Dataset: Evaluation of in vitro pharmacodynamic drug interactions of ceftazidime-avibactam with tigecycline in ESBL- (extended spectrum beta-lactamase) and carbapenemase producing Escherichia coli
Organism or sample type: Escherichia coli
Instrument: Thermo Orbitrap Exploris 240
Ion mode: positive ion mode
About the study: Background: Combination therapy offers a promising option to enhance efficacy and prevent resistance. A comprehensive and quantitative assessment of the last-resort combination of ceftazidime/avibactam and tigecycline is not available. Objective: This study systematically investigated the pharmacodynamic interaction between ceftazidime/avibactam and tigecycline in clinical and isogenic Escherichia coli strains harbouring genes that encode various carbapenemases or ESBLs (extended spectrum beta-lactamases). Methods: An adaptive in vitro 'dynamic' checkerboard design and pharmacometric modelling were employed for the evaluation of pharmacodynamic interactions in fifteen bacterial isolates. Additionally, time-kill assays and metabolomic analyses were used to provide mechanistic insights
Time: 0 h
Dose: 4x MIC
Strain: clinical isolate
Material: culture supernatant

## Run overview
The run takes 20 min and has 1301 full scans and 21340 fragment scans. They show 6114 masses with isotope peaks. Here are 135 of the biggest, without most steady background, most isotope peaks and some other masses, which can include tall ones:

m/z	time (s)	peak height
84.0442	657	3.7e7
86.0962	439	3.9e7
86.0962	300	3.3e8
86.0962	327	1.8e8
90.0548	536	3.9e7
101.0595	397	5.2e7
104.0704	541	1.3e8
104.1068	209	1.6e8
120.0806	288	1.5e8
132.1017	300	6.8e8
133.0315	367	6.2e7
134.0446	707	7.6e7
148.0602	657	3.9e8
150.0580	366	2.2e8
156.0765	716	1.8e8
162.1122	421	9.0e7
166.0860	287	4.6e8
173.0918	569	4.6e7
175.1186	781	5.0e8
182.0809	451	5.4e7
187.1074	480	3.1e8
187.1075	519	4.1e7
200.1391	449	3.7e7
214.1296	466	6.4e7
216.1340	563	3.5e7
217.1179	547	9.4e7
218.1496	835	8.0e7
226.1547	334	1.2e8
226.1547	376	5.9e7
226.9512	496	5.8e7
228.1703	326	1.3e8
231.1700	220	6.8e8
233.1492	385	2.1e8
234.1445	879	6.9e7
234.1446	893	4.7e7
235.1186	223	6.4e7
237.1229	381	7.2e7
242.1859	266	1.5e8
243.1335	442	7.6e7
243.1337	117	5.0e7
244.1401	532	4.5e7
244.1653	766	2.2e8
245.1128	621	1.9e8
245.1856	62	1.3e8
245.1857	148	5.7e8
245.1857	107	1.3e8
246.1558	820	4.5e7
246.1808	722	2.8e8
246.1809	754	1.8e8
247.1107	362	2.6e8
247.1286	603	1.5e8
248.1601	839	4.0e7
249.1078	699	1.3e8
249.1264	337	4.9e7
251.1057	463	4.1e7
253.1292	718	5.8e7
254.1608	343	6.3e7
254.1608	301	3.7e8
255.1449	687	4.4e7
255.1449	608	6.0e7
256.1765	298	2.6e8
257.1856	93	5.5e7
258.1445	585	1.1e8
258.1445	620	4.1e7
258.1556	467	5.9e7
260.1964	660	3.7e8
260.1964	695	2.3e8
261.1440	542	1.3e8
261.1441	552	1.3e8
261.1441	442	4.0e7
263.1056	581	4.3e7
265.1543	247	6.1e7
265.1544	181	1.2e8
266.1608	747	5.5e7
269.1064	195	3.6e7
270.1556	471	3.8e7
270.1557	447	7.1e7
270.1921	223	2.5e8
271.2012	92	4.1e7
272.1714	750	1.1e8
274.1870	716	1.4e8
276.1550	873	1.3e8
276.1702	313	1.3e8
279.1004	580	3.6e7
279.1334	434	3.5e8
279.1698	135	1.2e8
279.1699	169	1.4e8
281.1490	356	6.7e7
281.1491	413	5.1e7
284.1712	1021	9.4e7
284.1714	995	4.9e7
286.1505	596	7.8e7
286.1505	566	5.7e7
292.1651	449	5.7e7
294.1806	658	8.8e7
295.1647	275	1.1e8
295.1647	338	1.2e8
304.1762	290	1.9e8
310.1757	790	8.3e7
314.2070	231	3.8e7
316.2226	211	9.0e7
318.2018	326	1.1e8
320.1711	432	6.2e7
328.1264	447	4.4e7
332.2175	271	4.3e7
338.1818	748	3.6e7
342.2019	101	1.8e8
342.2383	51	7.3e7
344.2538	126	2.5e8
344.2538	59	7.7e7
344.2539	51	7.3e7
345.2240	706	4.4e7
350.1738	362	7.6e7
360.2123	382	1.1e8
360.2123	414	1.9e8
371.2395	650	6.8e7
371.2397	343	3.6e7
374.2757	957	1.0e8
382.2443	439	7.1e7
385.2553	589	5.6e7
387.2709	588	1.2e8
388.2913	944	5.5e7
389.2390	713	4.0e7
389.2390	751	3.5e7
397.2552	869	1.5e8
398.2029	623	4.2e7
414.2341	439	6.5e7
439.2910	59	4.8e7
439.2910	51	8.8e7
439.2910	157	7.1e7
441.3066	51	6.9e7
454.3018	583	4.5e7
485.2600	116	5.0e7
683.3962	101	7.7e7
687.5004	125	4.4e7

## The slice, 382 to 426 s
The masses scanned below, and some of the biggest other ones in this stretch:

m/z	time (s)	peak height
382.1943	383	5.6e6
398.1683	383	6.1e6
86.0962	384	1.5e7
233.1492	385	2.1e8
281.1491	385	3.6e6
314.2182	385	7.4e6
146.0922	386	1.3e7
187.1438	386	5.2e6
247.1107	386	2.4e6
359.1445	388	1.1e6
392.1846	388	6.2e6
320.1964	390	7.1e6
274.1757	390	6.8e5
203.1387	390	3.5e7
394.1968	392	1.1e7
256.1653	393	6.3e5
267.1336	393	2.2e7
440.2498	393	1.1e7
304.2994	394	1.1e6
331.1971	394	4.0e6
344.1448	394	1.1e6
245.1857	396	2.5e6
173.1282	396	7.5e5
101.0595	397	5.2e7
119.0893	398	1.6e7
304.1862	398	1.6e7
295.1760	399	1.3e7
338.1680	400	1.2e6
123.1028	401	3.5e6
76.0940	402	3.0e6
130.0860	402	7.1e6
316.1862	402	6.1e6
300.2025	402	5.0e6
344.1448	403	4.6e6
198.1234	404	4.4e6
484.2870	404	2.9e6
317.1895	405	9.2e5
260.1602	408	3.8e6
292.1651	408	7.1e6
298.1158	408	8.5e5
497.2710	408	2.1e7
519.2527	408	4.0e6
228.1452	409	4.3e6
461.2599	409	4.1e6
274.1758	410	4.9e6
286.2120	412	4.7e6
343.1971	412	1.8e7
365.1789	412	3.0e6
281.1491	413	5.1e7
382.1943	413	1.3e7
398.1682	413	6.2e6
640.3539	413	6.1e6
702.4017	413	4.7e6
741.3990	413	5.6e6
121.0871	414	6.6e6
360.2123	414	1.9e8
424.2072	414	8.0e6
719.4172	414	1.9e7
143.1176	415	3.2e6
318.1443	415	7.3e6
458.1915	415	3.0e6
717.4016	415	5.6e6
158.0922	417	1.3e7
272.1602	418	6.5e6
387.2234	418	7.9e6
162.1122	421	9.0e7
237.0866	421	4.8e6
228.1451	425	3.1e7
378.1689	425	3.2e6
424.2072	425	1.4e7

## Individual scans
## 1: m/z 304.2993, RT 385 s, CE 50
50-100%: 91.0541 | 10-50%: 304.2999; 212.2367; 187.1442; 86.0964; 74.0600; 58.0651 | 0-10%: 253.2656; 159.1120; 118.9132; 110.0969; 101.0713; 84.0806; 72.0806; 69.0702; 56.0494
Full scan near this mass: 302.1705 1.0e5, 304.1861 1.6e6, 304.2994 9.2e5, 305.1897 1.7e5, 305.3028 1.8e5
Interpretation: Peaks explained: 212.2367 C14H30N+, 91.0541 C7H7+, 86.0964 C5H12N+, 84.0806 C5H10N+, 72.0806 C4H10N+, 58.0651 C3H8N+. Likely Benzododecinium, CCCCCCCCCCCC[N+](C)(C)Cc1ccccc1 or a close isomer (C21H38N, [M]+). Class: Benzene and substituted derivatives. The spectrum may be mixed.

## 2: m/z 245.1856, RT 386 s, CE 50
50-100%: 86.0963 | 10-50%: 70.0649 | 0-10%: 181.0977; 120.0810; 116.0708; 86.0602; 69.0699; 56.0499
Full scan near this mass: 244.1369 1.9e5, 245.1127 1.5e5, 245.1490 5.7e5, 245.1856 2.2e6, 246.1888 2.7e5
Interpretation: Fragments: 86.0963 C5H12N+, 70.0649 C4H8N+. [M+H]+ of C12H24N2O3; a weak lead is H-Leu-Ile-OH, CCC(C)C(NC(=O)C(N)CC(C)C)C(=O)O or something close to it. Class: Carboxylic acids and derivatives.

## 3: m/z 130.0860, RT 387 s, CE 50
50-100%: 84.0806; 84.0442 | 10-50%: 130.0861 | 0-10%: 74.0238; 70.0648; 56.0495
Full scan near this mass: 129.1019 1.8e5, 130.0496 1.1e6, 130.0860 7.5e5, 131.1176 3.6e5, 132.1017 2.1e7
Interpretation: Precursor loses CH2O2 to 84.0806, C2H6O to 84.0442. Assigned product ions: 84.0806 C5H10N+, 84.0442 C4H6NO+, 56.0495 C3H6N+. Tentatively Pipecolic acid, O=C(O)C1CCCCN1 (C6H11NO2, [M+H]+). Class: Carboxylic acids and derivatives. The spectrum may be mixed.
Possible structures for C6H11NO2 [M+H]+ (probability): 0.70 Pipecolic acid, O=C(O)C1CCCCN1; 0.30 not listed

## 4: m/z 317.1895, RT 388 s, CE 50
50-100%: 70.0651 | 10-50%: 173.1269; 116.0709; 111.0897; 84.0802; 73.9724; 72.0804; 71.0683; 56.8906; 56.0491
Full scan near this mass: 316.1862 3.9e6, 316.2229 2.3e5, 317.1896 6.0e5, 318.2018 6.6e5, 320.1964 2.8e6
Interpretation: Likely formula C14H25N3O5 ([M+H]+, ion C14H26N3O5+). The selected precursor is its M+1 isotope peak.

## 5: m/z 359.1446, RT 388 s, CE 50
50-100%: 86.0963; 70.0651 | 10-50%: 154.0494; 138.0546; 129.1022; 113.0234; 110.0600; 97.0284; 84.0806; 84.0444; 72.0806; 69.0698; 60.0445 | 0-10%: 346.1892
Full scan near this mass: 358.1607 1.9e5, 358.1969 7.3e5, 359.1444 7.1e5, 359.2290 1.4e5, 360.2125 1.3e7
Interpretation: Assigned ions: 97.0284 C5H5O2+, 86.0963 C5H12N+, 84.0806 C5H10N+, 72.0806 C4H10N+, 70.0651 C4H8N+, 69.0698 C5H9+. Tentative composition C15H23N2O8+.

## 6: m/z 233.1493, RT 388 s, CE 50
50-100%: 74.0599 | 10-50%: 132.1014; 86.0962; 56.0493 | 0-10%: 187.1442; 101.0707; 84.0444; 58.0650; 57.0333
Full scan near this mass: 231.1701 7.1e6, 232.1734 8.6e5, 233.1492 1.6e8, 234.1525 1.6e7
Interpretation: Likely formula C10H20N2O4 ([M+H]+, ion C10H21N2O4+). Class: Carboxylic acids and derivatives.

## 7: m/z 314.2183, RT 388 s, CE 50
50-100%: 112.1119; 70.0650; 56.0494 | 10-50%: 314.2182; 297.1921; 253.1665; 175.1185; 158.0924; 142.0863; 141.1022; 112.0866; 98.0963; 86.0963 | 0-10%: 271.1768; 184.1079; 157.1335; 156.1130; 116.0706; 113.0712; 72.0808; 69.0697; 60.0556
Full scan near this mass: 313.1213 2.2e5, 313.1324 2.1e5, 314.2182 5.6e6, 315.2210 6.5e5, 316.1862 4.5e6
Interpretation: Peaks explained: 112.1119 C7H14N+, 70.0650 C4H8N+, 56.0494 C3H6N+. Likely formula C14H27N5O3 ([M+H]+, ion C14H28N5O3+). Class: Carboxylic acids and derivatives.

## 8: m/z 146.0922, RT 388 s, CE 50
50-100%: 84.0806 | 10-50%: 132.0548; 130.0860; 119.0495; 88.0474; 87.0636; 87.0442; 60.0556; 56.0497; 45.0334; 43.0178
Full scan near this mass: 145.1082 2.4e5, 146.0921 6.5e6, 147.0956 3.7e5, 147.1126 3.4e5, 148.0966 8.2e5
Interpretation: Assigned product ions: 87.0442 C4H7O2+, 56.0497 C3H6N+, 45.0334 C2H5O+, 43.0178 C2H3O+. Likely formula C5H11N3O2 ([M+H]+, ion C5H12N3O2+).

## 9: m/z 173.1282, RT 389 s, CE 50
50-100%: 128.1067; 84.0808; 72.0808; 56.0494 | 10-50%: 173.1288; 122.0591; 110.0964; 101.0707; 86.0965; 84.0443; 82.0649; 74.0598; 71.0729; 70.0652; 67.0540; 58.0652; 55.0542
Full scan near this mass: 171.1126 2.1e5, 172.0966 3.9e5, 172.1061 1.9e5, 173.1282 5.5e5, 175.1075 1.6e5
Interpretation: Fragments: 128.1067 C7H14NO+, 110.0964 C7H12N+, 84.0808 C5H10N+, 72.0808 C4H10N+, 58.0652 C3H8N+, 56.0494 C3H6N+. Ion formula C8H17N2O2+; adduct and structure open. May be an in-source fragment.

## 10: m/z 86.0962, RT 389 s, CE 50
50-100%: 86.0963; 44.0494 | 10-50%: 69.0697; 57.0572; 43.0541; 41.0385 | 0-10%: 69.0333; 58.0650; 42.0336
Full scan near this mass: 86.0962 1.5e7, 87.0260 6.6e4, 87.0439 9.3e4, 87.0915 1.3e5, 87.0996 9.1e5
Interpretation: Fragments: 69.0697 C5H9+, 44.0494 C2H6N+, 43.0541 C3H7+, 41.0385 C3H5+. Ion formula C5H12N+; adduct and structure open. May be an in-source fragment.

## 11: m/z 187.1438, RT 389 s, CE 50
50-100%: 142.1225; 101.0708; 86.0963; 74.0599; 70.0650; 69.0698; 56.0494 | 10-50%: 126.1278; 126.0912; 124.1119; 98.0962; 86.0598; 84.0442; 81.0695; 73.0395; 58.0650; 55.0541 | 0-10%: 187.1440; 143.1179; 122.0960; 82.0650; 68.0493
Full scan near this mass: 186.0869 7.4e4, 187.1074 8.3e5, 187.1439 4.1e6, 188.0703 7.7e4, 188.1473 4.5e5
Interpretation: Fragments: 74.0599 C3H8NO+, 70.0650 C4H8N+, 69.0698 C5H9+, 56.0494 C3H6N+. Ion formula C9H19N2O2+; adduct and structure open. May be an in-source fragment.

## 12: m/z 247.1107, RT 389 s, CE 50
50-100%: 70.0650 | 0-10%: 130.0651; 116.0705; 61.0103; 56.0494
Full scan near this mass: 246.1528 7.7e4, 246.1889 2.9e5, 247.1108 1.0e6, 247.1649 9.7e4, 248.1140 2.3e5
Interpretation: Fragments: 116.0705 C5H10NO2+, 70.0650 C4H8N+. Likely Methionylproline, CSCCC(N)C(=O)N1CCCC1C(=O)O or a close isomer (C10H18N2O3S, [M+H]+). Class: Carboxylic acids and derivatives.

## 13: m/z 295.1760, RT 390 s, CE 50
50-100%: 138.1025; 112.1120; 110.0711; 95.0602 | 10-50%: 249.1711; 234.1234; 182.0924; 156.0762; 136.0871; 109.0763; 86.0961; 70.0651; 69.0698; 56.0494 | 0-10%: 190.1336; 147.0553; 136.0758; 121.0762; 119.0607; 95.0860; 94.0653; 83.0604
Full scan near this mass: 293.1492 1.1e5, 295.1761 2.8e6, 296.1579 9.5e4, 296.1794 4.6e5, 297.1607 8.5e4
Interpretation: Assigned product ions: 138.1025 C7H12N3+, 136.0871 C7H10N3+, 112.1120 C7H14N+, 110.0711 C5H8N3+, 95.0602 C5H7N2+, 69.0698 C5H9+. Likely formula C14H22N4O3 ([M+H]+, ion C14H23N4O3+). Class: Carboxylic acids and derivatives.

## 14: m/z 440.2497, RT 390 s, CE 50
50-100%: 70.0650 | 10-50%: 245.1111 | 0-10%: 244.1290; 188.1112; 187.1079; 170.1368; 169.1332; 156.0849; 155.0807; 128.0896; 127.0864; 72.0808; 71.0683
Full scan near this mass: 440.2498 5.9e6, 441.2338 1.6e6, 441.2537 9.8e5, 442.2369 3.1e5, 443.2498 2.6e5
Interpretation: Fragments: 169.1332 C9H17N2O+, 70.0650 C4H8N+. Likely formula C20H33N5O6 ([M+H]+, ion C20H34N5O6+). Class: Polypeptides.
Possible structures for C20H33N5O6 [M+H]+ (probability): 0.17 CC(NC(=O)C1CCCN1C(=O)CNC(=O)C(NC(=O)C1CCCN1)C(C)C)C(=O)O (in silico); 0.03 CC(NC(=O)C1CCCN1C(=O)CNC(=O)C1CCCN1C(=O)C(N)C(C)C)C(=O)O (in silico); 0.80 not listed

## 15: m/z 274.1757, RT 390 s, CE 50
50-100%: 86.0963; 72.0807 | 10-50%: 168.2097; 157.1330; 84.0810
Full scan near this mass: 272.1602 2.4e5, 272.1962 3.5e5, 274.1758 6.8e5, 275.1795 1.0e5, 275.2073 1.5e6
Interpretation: Assigned ions: 157.1330 C8H17N2O+, 86.0963 C5H12N+, 84.0810 C5H10N+, 72.0807 C4H10N+. Likely formula C12H23N3O4 ([M+H]+, ion C12H24N3O4+).
Possible structures for C12H23N3O4 [M+H]+ (probability): 0.09 Leu-Ala-Ala, CC(C)CC(N)C(=O)NC(C)C(=O)NC(C)C(=O)O; 0.03 Ala-Ile-Ala, CCC(C)C(NC(=O)C(C)N)C(=O)NC(C)C(=O)O; 0.88 not listed

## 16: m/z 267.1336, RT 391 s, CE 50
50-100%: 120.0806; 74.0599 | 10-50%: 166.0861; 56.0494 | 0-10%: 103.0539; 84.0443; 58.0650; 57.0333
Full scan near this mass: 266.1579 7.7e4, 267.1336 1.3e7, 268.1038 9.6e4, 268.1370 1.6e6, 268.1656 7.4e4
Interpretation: Characteristic ions: 120.0806 phenylalanine immonium. C13H18N2O4, [M+H]+: H-Thr-Phe-OH or an isomer (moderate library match). C(C)(O)C(N)C(=O)NC(Cc1ccccc1)C(=O)O. Class: Organic acids and derivatives > Carboxylic acids and derivatives.

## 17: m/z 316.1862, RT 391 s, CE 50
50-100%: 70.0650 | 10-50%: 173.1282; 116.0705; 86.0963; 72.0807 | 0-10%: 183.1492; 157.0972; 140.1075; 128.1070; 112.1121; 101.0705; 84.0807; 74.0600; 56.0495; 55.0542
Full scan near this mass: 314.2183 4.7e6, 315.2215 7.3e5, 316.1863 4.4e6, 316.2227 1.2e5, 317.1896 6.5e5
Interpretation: Fragment formulas: 173.1282 C8H17N2O2+, 116.0705 C5H10NO2+, 72.0807 C4H10N+, 70.0650 C4H8N+. Likely formula C14H25N3O5 ([M+H]+, ion C14H26N3O5+). Class: Carboxylic acids and derivatives.
Possible structures for C14H25N3O5 [M+H]+ (probability): 0.20 Thr-Val-Pro, CC(C)C(NC(=O)C(N)C(C)O)C(=O)N1CCCC1C(=O)O; 0.80 not listed

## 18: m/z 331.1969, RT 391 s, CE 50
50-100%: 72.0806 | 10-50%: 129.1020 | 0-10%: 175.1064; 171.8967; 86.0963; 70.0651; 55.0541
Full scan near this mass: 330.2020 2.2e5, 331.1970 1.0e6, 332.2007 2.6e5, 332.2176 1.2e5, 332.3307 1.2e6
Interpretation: Fragments: 129.1020 C6H13N2O+, 86.0963 C5H12N+, 72.0806 C4H10N+. Likely formula C14H26N4O5 ([M+H]+, ion C14H27N4O5+).

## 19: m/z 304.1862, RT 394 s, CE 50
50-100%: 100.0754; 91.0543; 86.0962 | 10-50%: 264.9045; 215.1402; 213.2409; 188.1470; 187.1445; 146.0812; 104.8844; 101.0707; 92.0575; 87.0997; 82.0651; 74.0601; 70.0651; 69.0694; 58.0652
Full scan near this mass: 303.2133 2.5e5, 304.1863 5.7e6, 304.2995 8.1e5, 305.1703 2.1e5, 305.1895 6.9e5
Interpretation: Fragment formulas: 146.0812 C6H12NO3+, 100.0754 C5H10NO+, 91.0543 C7H7+, 86.0962 C5H12N+, 74.0601 C3H8NO+, 58.0652 C3H8N+. Likely formula C13H25N3O5 ([M+H]+, ion C13H26N3O5+).

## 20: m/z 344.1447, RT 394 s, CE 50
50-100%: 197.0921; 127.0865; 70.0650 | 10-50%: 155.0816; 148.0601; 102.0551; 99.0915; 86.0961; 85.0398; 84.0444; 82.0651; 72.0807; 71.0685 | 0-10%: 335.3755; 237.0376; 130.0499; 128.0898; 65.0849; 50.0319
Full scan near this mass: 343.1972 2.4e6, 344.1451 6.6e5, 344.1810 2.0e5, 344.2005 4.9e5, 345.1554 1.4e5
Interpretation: Fragment formulas: 127.0865 C6H11N2O+, 70.0650 C4H8N+. Likely formula C14H21N3O7 ([M+H]+, ion C14H22N3O7+). Class: Carboxylic acids and derivatives.

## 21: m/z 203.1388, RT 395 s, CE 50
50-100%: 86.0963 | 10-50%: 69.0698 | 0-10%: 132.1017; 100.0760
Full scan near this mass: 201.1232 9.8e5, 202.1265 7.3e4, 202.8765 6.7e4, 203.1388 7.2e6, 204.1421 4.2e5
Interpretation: Fragments: 86.0963 C5H12N+, 69.0698 C5H9+. Likely formula C9H18N2O3 ([M+H]+, ion C9H19N2O3+). Class: Carboxylic acids and derivatives.
Possible structures for C9H18N2O3 [M+H]+ (probability): 0.24 Ala-Ile, CCC(C)C(NC(=O)C(C)N)C(=O)O; 0.04 Ala-Leu, CC(C)CC(NC(=O)C(C)N)C(=O)O; 0.72 not listed

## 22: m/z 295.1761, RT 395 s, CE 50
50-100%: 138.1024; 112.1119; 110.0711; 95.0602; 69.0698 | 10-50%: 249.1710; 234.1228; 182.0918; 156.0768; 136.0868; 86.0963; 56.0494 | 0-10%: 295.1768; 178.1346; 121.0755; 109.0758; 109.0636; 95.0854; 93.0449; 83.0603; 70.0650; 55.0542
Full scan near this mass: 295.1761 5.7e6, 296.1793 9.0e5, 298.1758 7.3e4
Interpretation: Peaks explained: 138.1024 C7H12N3+, 136.0868 C7H10N3+, 112.1119 C7H14N+, 110.0711 C5H8N3+, 95.0602 C5H7N2+, 69.0698 C5H9+. Likely formula C14H22N4O3 ([M+H]+, ion C14H23N4O3+). Class: Carboxylic acids and derivatives.

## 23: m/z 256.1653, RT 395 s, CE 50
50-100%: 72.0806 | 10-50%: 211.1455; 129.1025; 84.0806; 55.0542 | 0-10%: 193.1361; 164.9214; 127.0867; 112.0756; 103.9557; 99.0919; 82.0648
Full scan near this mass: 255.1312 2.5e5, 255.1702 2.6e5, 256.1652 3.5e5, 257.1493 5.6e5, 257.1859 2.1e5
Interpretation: Peaks explained: 129.1025 C6H13N2O+, 72.0806 C4H10N+. Likely formula C12H21N3O3 ([M+H]+, ion C12H22N3O3+).
Possible structures (probability): 0.15 CC(C)C1NC(=O)CNC(=O)C(C(C)C)NC1=O as [M+H]+ (in silico); 0.03 Val-Gly-Val, CC(C)C(N)C(=O)NCC(=O)NC(C(=O)O)C(C)C as [M+H-H2O]+; 0.82 not listed

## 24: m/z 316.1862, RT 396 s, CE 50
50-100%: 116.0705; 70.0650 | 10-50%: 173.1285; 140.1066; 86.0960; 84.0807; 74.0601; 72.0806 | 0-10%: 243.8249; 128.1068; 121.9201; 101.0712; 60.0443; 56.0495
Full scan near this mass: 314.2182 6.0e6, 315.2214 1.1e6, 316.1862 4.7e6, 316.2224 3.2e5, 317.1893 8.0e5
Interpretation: Fragments: 173.1285 C8H17N2O2+, 116.0705 C5H10NO2+, 72.0806 C4H10N+, 70.0650 C4H8N+. Likely formula C14H25N3O5 ([M+H]+, ion C14H26N3O5+). Class: Carboxylic acids and derivatives.
Possible structures for C14H25N3O5 [M+H]+ (probability): 0.20 Thr-Val-Pro, CC(C)C(NC(=O)C(N)C(C)O)C(=O)N1CCCC1C(=O)O; 0.80 not listed

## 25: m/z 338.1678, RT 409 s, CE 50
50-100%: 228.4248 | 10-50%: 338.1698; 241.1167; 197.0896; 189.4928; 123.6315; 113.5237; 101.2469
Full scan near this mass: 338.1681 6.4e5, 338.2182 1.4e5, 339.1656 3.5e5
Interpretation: This mass peaks at the same time as that of scan 17, and together they fit one molecule, C14H25N3O5, as [M+H]+ there and [M+Na]+ here. That would make the ion C14H25N3NaO5+.

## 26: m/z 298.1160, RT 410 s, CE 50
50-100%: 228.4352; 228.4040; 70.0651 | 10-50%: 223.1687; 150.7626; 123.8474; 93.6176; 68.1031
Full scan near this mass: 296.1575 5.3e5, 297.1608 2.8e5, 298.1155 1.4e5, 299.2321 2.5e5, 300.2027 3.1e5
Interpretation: Ion formula C11H21KN3O4+; adduct and structure open. Another ion of the same compound would help confirm this. Much of the strong signal is not assigned to this ion.

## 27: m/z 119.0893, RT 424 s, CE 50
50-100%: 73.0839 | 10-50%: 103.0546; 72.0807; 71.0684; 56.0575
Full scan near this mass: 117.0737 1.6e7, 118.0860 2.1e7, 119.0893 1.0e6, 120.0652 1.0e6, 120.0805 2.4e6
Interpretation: Precursor loses CH2O2 to 73.0839.

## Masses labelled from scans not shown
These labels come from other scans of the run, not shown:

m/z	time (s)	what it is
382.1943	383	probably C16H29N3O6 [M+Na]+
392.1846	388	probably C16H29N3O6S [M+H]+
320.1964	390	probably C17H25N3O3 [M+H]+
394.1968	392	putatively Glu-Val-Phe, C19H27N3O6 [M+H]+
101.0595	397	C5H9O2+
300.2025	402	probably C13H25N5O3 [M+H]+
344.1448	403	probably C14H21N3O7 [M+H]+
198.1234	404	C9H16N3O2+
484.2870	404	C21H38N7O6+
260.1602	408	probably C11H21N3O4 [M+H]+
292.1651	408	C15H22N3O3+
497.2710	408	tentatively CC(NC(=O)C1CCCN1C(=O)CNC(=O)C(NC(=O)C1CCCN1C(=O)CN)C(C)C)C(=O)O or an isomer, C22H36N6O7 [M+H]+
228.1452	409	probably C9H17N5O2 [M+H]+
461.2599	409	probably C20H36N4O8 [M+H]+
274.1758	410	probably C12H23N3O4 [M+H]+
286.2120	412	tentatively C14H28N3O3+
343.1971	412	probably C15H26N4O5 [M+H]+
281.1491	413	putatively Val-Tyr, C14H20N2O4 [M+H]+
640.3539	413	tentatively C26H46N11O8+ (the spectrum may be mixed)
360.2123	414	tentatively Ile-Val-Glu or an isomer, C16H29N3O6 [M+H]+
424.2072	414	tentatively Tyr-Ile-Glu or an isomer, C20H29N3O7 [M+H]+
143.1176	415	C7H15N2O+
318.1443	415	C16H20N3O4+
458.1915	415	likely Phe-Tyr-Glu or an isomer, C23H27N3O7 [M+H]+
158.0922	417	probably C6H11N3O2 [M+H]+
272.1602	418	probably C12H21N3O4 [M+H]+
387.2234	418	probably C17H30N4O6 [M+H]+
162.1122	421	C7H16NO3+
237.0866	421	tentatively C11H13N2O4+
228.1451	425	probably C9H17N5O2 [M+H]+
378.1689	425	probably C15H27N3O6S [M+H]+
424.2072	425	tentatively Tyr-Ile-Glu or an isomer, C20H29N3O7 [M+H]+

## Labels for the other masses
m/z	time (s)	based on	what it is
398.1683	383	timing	probably [M+K]+ of the molecule that gives 382.1943 (C16H29N3O6)
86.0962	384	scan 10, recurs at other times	C5H12N+ (perhaps background, or a peak's tail)
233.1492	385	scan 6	probably C10H20N2O4 [M+H]+
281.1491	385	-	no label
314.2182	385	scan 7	probably C14H27N5O3 [M+H]+
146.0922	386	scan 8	probably C5H11N3O2 [M+H]+
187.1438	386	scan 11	C9H19N2O2+
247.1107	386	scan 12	likely Methionylproline or an isomer, C10H18N2O3S [M+H]+
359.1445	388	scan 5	tentatively C15H23N2O8+
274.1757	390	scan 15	probably C12H23N3O4 [M+H]+
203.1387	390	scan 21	probably C9H18N2O3 [M+H]+
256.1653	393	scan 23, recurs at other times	probably C12H21N3O3 [M+H]+ (perhaps background, or a peak's tail)
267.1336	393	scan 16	tentatively H-Thr-Phe-OH or an isomer, C13H18N2O4 [M+H]+
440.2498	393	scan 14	probably C20H33N5O6 [M+H]+
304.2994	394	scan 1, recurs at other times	likely Benzododecinium or an isomer, C21H38N [M]+ (the spectrum may be mixed), usually a lab contaminant (perhaps background, or a peak's tail)
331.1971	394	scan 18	probably C14H26N4O5 [M+H]+
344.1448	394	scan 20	probably C14H21N3O7 [M+H]+
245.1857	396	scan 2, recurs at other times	tentatively H-Leu-Ile-OH or an isomer, C12H24N2O3 [M+H]+ (perhaps background, or a peak's tail)
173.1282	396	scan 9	C8H17N2O2+
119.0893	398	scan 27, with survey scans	probably an isotope peak of 118.0860
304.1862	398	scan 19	probably C13H25N3O5 [M+H]+
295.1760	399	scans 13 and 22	probably C14H22N4O3 [M+H]+
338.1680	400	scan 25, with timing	probably [M+Na]+ of the molecule that gives 316.1862 (C14H25N3O5)
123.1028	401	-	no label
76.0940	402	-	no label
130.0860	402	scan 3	tentatively Pipecolic acid, C6H11NO2 [M+H]+ (the spectrum may be mixed)
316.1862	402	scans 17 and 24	probably C14H25N3O5 [M+H]+
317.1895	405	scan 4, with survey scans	probably an isotope peak of 316.1862
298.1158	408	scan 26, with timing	probably [M+K]+ of the molecule that gives 260.1602 (C11H21N3O4)
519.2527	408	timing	probably [M+Na]+ of the molecule that gives 497.2710 (C22H36N6O7)
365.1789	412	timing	probably [M+Na]+ of the molecule that gives 343.1971 (C15H26N4O5)
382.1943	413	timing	probably [M+Na]+ of the molecule that gives 360.2123 (tentatively Ile-Val-Glu or an isomer)
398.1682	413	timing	probably [M+K]+ of the molecule that gives 360.2123 (tentatively Ile-Val-Glu or an isomer)
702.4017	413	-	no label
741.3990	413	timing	probably [2M+Na]+ of the molecule that gives 360.2123 (tentatively Ile-Val-Glu or an isomer)
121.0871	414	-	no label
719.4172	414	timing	probably [2M+H]+ of the molecule that gives 360.2123 (tentatively Ile-Val-Glu or an isomer)
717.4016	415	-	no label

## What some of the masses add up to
- At 383 s, 2 masses probably come from one molecule, C16H29N3O6: 382.1943 [M+Na]+ and 398.1683 [M+K]+.
- At 402 s, 2 masses probably come from one molecule, C14H25N3O5: 316.1862 [M+H]+ and 338.1680 [M+Na]+.
- At 408 s, 2 masses probably come from one molecule, tentatively CC(NC(=O)C1CCCN1C(=O)CNC(=O)C(NC(=O)C1CCCN1C(=O)CN)C(C)C)C(=O)O or an isomer (C22H36N6O7): 497.2710 [M+H]+ and 519.2527 [M+Na]+.
- At 408 s, 2 masses probably come from one molecule, C11H21N3O4: 260.1602 [M+H]+ and 298.1158 [M+K]+.
- At 412 s, 2 masses probably come from one molecule, C15H26N4O5: 343.1971 [M+H]+ and 365.1789 [M+Na]+.
- At 414 s, 5 masses probably come from one molecule, tentatively Ile-Val-Glu or an isomer (C16H29N3O6): 360.2123 [M+H]+, 382.1943 [M+Na]+, 398.1682 [M+K]+, 719.4172 [2M+H]+ and 741.3990 [2M+Na]+.